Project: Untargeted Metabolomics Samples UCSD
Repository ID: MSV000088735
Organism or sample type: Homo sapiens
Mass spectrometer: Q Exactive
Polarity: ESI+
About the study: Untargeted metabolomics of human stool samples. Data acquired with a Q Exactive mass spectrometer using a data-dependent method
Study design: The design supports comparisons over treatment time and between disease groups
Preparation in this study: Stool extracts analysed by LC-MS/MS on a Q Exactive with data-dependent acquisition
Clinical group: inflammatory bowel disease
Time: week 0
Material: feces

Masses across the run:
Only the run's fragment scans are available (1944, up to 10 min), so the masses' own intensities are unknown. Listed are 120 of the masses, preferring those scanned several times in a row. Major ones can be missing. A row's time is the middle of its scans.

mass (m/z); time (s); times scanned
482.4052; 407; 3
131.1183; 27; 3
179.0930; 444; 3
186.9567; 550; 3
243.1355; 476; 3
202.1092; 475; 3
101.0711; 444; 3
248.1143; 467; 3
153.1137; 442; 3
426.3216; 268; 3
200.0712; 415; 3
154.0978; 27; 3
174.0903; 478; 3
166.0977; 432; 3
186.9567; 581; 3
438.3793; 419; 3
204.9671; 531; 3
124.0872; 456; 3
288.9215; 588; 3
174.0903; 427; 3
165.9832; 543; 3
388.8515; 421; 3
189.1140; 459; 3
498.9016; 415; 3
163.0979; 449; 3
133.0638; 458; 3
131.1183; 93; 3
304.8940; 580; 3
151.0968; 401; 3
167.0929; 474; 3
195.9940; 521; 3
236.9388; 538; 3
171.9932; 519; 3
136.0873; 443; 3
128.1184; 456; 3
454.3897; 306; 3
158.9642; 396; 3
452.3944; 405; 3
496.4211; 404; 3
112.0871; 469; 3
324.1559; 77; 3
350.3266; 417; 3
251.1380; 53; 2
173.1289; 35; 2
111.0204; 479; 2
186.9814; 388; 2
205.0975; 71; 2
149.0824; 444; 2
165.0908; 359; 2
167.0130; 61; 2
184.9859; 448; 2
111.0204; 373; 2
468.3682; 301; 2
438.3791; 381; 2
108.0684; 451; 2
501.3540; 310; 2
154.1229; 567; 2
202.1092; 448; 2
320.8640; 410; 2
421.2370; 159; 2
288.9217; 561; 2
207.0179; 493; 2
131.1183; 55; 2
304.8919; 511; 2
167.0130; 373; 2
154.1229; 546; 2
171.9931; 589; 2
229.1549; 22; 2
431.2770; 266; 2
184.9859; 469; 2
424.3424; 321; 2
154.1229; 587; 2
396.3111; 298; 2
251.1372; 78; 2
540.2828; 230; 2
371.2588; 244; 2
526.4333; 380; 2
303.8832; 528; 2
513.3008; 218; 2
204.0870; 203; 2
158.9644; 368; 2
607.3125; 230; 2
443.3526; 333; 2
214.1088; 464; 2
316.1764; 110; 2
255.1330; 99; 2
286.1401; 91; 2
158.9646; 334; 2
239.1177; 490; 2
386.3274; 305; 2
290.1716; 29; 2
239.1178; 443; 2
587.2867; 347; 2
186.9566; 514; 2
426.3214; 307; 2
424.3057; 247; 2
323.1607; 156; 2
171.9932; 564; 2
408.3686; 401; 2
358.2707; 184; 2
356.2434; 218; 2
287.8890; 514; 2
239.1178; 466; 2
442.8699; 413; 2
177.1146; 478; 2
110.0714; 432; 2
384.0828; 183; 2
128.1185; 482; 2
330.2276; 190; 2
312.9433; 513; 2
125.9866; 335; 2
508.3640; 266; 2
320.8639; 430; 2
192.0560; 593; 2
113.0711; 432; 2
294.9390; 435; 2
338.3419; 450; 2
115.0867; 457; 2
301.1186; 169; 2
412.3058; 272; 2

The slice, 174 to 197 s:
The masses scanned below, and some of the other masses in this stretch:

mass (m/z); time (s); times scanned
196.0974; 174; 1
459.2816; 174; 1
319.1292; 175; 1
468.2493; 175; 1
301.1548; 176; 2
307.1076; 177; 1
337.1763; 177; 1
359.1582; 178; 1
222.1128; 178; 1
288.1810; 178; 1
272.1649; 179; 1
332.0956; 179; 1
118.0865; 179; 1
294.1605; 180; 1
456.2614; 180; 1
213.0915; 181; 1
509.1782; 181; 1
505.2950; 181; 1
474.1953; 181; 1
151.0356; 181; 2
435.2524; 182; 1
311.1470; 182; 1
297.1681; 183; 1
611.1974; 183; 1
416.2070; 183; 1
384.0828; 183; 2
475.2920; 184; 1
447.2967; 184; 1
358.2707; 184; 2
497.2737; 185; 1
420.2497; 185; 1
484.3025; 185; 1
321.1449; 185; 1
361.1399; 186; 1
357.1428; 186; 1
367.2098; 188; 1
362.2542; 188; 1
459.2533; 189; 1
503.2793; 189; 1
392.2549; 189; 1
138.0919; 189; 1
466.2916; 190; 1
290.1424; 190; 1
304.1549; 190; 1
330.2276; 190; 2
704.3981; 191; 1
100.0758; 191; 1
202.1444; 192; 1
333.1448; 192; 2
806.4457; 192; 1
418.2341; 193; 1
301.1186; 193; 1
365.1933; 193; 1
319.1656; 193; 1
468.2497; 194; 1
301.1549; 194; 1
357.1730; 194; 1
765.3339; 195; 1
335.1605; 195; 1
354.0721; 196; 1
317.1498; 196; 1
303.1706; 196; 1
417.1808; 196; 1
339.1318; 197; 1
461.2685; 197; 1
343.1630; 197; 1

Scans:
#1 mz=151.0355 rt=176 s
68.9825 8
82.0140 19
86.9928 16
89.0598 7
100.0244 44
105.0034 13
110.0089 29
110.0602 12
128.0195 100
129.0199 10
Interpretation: Likely magnesium adduct ion: MgC5H7N2O2+. Confidence 0.79.

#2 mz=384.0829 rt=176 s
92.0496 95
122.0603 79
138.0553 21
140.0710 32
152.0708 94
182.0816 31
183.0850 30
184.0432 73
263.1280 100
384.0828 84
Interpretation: Ion C16H16F2N3O4S+, likely [M+H]+ of C16H15F2N3O4S; structure open. Confidence 0.85. Likely class: Benzimidazoles.
Ranked candidates for C16H15F2N3O4S [M+H]+: Pantoprazole, COc1ccnc(CS(=O)c2nc3cc(OC(F)F)ccc3[nH]2)c1OC: 0.19; COc1ccnc(CSc2nc3cc(O)c(OC(F)F)cc3[nH]2)c1OC (in silico): 0.05; none of these: 0.76

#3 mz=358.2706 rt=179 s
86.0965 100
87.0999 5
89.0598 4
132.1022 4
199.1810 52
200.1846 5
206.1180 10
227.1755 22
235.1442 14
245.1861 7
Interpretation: Ion C18H36N3O4+, likely [M+H]+ of C18H35N3O4; structure open. Confidence 0.97.
Ranked candidates for C18H35N3O4 [M+H]+: Leu-leu-leu, CC(C)CC(N)C(=O)NC(CC(C)C)C(=O)NC(CC(C)C)C(=O)O: 0.15; Ile-Ile-Ile, CCC(C)C(N)C(=O)NC(C(=O)NC(C(=O)O)C(C)CC)C(C)CC: 0.04; none of these: 0.81

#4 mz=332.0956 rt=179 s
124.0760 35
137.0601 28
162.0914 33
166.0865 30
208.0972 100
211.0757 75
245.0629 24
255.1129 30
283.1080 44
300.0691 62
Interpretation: Neutral losses: CH4O to 300.0691. Small ions: 124.0760 C7H10NO+. Candidate ion formulas, none certain: C17H18NO4S+ 0.34.

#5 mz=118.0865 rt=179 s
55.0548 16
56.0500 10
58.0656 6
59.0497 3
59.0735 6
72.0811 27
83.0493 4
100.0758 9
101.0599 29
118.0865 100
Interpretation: Peaks explained: 101.0599 C5H9O2+, 72.0811 C4H10N+. Level 3: C5H11NO2 | [M+H]+ | 5-aminopentanoate or isomer | NCCCCC(=O)O Ambiguous: 3-Amino-2,2-dimethylpropanoic acid (CC(C)(CN)C(=O)O) fits too.

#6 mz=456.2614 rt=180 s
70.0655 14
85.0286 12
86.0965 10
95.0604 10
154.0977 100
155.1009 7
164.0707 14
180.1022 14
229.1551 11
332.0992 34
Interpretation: Small ions: 154.0977 C7H12N3O+, 95.0604 C5H7N2+, 86.0965 C5H12N+, 85.0286 C4H5O2+, 70.0655 C4H8N+.

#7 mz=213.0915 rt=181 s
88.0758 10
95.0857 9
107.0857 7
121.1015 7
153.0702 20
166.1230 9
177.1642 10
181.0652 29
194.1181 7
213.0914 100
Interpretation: Neutral losses: CH4O to 181.0652, C2H4O2 to 153.0702. Small ions: 166.1230 C10H16NO+, 107.0857 C8H11+, 88.0758 C4H10NO+.

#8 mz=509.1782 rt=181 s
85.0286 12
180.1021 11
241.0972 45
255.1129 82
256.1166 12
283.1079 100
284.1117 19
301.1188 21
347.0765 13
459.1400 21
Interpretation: Small ions: 85.0286 C4H5O2+. Candidate ion formulas, none certain: C23H29N2O11+ 0.20.

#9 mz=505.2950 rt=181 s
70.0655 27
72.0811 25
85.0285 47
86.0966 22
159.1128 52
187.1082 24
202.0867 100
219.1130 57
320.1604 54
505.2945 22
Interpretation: Small ions: 86.0966 C5H12N+, 85.0285 C4H5O2+, 72.0811 C4H10N+, 70.0655 C4H8N+. Often a marker: 86.0966 (leucine or isoleucine immonium), 70.0655 (proline immonium); isomers are possible.

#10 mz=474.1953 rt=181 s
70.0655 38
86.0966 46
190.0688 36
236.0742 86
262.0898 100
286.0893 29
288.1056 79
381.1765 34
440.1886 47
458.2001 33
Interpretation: Small ions: 86.0966 C5H12N+, 70.0655 C4H8N+. Often a marker: 86.0966 (leucine or isoleucine immonium), 70.0655 (proline immonium); isomers are possible. Candidate ion formulas, none certain: C19H33NNaO11+ 0.50; C25H32NO6S+ 0.27.

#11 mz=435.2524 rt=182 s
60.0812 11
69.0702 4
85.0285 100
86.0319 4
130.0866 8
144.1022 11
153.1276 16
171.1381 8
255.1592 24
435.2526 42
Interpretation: Candidate ion formulas, none certain: C20H39N2O6S+ 0.67. If right, neutral C20H38N2O6S, [M+H]+. If C20H39N2O6S+: fragments: 255.1592 C14H23O4+, 153.1276 C10H17O+, 144.1022 C7H14NO2+, 130.0866 C6H12NO2+, 85.0285 C4H5O2+, 60.0812 C3H10N+.

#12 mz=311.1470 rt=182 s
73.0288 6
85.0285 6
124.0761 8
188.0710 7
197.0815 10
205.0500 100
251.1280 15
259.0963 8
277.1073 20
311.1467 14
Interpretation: Ion formula C14H24NaO6+; adduct and structure open. This ion alone may not settle the call. Much of the strong signal is not assigned to this ion.

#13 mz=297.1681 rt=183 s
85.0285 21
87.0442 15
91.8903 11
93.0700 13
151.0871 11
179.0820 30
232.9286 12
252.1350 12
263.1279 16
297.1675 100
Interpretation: Small ions: 151.0871 C8H11N2O+, 93.0700 C7H9+, 87.0442 C4H7O2+, 85.0285 C4H5O2+.

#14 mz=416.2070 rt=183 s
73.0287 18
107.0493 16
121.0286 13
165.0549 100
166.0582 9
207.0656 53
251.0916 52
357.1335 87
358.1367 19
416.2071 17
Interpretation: Neutral losses: C3H9N to 357.1335. Tentative composition C23H30NO6+. Confidence 0.55.

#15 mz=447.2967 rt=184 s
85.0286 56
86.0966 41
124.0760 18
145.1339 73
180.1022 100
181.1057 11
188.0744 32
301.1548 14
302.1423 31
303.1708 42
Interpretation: Small ions: 145.1339 C7H17N2O+, 124.0760 C7H10NO+, 86.0966 C5H12N+, 85.0286 C4H5O2+. Often a marker: 86.0966 (leucine or isoleucine immonium); isomers are possible. Candidate ion formulas, none certain: C24H39N4O4+ 0.09.

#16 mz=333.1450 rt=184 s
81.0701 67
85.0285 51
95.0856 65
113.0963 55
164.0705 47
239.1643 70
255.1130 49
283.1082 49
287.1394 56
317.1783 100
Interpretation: Neutral losses: CH2O2 to 287.1394. Ion C17H21N2O5+, likely [M+H]+ of C17H20N2O5; structure open. A better scan would help confirm this. Confidence 0.85.

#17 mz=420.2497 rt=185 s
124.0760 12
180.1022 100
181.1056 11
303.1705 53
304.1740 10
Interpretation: Tentative composition C22H34N3O5+. A better scan would help confirm this. Confidence 0.74.

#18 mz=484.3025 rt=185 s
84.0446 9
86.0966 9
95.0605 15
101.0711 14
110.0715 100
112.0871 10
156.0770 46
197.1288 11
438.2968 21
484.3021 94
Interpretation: Neutral losses: CH2O2 to 438.2968. Tentative composition C24H42N3O7+. Confidence 0.54.

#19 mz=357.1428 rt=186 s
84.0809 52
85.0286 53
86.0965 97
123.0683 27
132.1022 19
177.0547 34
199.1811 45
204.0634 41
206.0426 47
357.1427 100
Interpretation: Small ions: 132.1022 C6H14NO2+, 86.0965 C5H12N+, 85.0286 C4H5O2+, 84.0809 C5H10N+. Often a marker: 86.0965 (leucine or isoleucine immonium), 84.0809 (lysine or pipecolate immonium); isomers are possible. Candidate ion formulas, none certain: C12H26N2O8P+ 0.14.

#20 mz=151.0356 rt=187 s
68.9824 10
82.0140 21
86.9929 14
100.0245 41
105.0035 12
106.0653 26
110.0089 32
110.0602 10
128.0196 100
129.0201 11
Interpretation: Likely magnesium adduct ion: MgC5H7N2O2+. Confidence 0.79.

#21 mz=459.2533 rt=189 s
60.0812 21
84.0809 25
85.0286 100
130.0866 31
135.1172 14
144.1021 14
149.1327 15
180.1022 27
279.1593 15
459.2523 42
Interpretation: Small ions: 149.1327 C11H17+, 130.0866 C6H12NO2+, 85.0286 C4H5O2+, 84.0809 C5H10N+, 60.0812 C3H10N+. Often a marker: 85.0286 (the acylcarnitine marker), 84.0809 (lysine or pipecolate immonium); isomers are possible. Candidate ion formulas, none certain: C22H39N2O6S+ 0.30.

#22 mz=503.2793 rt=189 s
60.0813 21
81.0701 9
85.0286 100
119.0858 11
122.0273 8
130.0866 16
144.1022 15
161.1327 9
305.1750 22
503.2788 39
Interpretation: Small ions: 144.1022 C7H14NO2+, 130.0866 C6H12NO2+, 119.0858 C9H11+, 85.0286 C4H5O2+, 60.0813 C3H10N+. Often a marker: 85.0286 (the acylcarnitine marker); isomers are possible. Candidate ion formulas, none certain: C24H43N2O7S+ 0.21.

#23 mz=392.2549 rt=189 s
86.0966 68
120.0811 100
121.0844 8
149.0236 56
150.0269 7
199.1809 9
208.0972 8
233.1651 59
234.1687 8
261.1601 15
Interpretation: Ion C21H34N3O4+, likely [M+H]+ of C21H33N3O4; structure open. Confidence 0.96.
Ranked candidates for C21H33N3O4 [M+H]+: Ile-Phe-Ile, CCC(C)C(N)C(=O)NC(Cc1ccccc1)C(=O)NC(C(=O)O)C(C)CC: 0.09; Leu-Phe-Ile, CCC(C)C(NC(=O)C(Cc1ccccc1)NC(=O)C(N)CC(C)C)C(=O)O: 0.07; Leu-Phe-Leu, CC(C)CC(N)C(=O)NC(Cc1ccccc1)C(=O)NC(CC(C)C)C(=O)O: 0.05; Ile-Phe-Leu, CCC(C)C(N)C(=O)NC(Cc1ccccc1)C(=O)NC(CC(C)C)C(=O)O: 0.03; none of these: 0.76

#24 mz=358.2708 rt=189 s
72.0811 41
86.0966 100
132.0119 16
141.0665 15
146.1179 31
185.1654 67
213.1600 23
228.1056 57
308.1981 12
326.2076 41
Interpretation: Tentative composition C18H36N3O4+. Confidence 0.86.
Ranked candidates for C18H35N3O4 [M+H]+: Ile-Ile-Ile, CCC(C)C(N)C(=O)NC(C(=O)NC(C(=O)O)C(C)CC)C(C)CC: 0.06; CCC(C)C(N)C(=O)NC(C(=O)NC(CC(C)C)C(=O)OC)C(C)C (in silico): 0.04; CCC(C)C(NC(=O)C(NC(=O)C(N)CC(C)C)C(C)C)C(=O)OC (in silico): 0.03; none of these: 0.87

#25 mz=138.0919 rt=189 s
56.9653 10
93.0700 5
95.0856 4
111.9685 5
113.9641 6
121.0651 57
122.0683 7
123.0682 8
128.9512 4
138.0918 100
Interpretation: Ion formula C8H12NO+; adduct and structure open. Confidence 0.99.

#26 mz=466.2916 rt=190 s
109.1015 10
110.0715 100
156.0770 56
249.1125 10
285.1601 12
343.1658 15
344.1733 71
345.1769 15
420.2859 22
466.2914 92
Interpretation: Neutral losses: CH2O2 to 420.2859. Ion C24H40N3O6+, likely [M+H]+ of C24H39N3O6; structure open. A better scan would help confirm this. Confidence 0.74.

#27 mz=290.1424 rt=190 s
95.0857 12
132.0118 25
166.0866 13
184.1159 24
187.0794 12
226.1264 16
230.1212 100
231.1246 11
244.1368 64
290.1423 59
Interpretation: Neutral losses: CH2O2 to 244.1368, C2H4O2 to 230.1212, CH2O2 + H2O to 226.1264. Assigned ions: 244.1368 C12H22NO2S+, 230.1212 C11H20NO2S+. Tentative composition C13H24NO4S+. Confidence 0.71.

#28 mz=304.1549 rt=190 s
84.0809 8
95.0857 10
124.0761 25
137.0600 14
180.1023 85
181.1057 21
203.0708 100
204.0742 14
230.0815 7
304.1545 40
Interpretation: Assigned product ions: 203.0708 C12H11O3+, 180.1023 C10H14NO2+, 124.0761 C7H10NO+. Ion C17H22NO4+, likely [M+H]+ of C17H21NO4; structure open. Confidence 0.78.

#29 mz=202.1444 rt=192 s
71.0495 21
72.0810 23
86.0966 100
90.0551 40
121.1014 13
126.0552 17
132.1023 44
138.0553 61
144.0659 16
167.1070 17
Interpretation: Neutral losses: H2O + NH3 to 167.1070. Ion C10H20NO3+, likely [M+H]+ of C10H19NO3; structure open. Confidence 0.76.
Ranked candidates for C10H19NO3 [M+H]+: C4:0 N-Acyl Leucine, CCCC(=O)NC(CC(C)C)C(=O)O: 0.14; 2-(butanoylamino)hexanoic acid, CCCCC(NC(=O)CCC)C(=O)O: 0.05; none of these: 0.81

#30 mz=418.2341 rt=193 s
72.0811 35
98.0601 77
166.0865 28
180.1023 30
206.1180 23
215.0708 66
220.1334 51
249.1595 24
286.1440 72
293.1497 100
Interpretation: Candidate ion formulas, none certain: C22H32N3O5+ 0.61. If right, neutral C22H31N3O5, [M+H]+. If C22H32N3O5+: assigned ions: 293.1497 C15H21N2O4+, 286.1440 C17H20NO3+, 220.1334 C13H18NO2+, 215.0708 C13H11O3+, 98.0601 C5H8NO+, 72.0811 C4H10N+.

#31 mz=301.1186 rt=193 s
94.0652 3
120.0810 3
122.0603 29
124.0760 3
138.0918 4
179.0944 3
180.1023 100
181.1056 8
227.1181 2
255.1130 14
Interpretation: Tentative composition C16H17N2O4+. Confidence 0.60.

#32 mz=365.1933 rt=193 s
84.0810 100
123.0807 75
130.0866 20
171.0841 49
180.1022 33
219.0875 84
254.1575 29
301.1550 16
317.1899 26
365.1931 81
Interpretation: Neutral losses: CH4S to 317.1899. Ion C16H33N2O3S2+, likely [M+H]+ of C16H32N2O3S2; structure open. A better scan would help confirm this. Confidence 0.72.
Ranked candidates for C16H32N2O3S2 [M+H]+: CSCCC(CCCCC(=O)NCCCCC(N)C(=O)O)SC (in silico): 0.13; none of these: 0.87

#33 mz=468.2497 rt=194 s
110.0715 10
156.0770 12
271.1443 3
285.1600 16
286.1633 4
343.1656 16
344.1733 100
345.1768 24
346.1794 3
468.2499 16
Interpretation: Small ions: 156.0770 C6H10N3O2+, 110.0715 C5H8N3+.

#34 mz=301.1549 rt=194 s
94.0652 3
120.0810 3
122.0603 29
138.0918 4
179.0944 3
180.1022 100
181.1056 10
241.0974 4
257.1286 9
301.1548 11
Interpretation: Assigned product ions: 180.1022 C10H14NO2+, 122.0603 C7H8NO+. Ion formula C17H21N2O3+; adduct and structure open. Confidence 0.98.

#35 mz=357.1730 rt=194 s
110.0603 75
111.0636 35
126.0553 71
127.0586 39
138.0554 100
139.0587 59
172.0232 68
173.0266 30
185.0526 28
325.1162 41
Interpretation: Tentative composition C21H26ClN2O+. A better scan would help confirm this.

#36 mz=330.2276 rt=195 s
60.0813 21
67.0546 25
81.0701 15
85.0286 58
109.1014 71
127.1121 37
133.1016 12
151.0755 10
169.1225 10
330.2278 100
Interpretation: Assigned ions: 127.1121 C8H15O+, 109.1014 C8H13+, 85.0286 C4H5O2+, 67.0546 C5H7+. [M+H]+ of CAR 10:1;O, C17H31NO5 (rule-based lipid annotation).

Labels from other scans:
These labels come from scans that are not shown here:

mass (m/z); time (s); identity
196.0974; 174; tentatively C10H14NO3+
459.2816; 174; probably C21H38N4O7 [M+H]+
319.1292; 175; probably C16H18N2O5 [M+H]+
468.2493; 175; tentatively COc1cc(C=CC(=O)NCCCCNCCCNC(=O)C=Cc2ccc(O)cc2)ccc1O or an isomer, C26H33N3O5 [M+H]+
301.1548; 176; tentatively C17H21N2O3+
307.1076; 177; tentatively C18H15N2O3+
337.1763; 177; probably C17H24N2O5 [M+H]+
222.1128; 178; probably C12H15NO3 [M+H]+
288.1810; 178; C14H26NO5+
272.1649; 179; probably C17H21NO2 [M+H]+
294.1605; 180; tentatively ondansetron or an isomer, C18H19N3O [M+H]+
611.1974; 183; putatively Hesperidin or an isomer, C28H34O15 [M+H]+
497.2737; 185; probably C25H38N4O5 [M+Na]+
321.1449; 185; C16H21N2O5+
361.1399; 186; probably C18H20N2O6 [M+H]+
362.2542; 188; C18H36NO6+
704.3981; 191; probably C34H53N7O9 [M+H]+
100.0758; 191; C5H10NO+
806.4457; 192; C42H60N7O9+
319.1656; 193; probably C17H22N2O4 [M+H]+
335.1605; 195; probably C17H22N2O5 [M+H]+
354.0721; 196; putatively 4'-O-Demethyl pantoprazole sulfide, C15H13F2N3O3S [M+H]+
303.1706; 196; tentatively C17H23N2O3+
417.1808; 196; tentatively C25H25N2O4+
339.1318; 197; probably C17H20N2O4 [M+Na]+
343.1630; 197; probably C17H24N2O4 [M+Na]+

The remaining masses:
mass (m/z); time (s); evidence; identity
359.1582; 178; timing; probably [M+Na]+ of the molecule that gives 337.1763 (C17H24N2O5)
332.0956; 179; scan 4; unknown
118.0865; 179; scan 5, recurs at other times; tentatively 5-aminopentanoate or an isomer, C5H11NO2 [M+H]+ (perhaps background, or a peak's tail)
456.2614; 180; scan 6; unknown
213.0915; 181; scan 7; unknown
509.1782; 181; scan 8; unknown
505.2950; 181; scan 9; unknown
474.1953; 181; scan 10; unknown
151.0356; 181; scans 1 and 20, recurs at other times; probably a magnesium adduct ion (perhaps background, or a peak's tail)
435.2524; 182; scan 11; unknown
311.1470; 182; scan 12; probably C14H24NaO6+ (the spectrum may be mixed)
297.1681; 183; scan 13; unknown
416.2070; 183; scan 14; tentatively C23H30NO6+
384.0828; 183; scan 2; probably C16H15F2N3O4S [M+H]+
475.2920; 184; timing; probably [M+H]+ of the molecule that gives 497.2737 (C25H38N4O5)
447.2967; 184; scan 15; unknown
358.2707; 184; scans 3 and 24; probably C18H35N3O4 [M+H]+
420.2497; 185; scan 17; tentatively C22H34N3O5+
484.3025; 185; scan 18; tentatively C24H42N3O7+
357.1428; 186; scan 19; unknown
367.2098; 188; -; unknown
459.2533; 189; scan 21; unknown
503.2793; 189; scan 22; unknown
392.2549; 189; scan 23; probably C21H33N3O4 [M+H]+
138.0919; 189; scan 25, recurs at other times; C8H12NO+ (perhaps background, or a peak's tail)
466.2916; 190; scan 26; probably C24H39N3O6 [M+H]+
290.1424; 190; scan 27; tentatively C13H24NO4S+
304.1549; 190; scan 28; probably C17H21NO4 [M+H]+
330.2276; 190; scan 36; CAR 10:1;O, C17H31NO5 [M+H]+
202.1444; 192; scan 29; probably C10H19NO3 [M+H]+
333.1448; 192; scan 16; probably C17H20N2O5 [M+H]+
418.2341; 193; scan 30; unknown
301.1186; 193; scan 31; tentatively C16H17N2O4+
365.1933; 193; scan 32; probably C16H32N2O3S2 [M+H]+
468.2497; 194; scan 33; unknown
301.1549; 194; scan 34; C17H21N2O3+
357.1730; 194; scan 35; tentatively C21H26ClN2O+
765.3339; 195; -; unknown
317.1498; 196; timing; probably [M+H-H2O]+ of the molecule that gives 335.1605 (C17H22N2O5)
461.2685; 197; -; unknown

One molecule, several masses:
- At 177 s, 2 masses probably come from one molecule, C17H24N2O5: 337.1763 [M+H]+ and 359.1582 [M+Na]+.
- At 185 s, 2 masses probably come from one molecule, C25H38N4O5: 497.2737 [M+Na]+ and 475.2920 [M+H]+.
- At 195 s, 2 masses probably come from one molecule, C17H22N2O5: 335.1605 [M+H]+ and 317.1498 [M+H-H2O]+.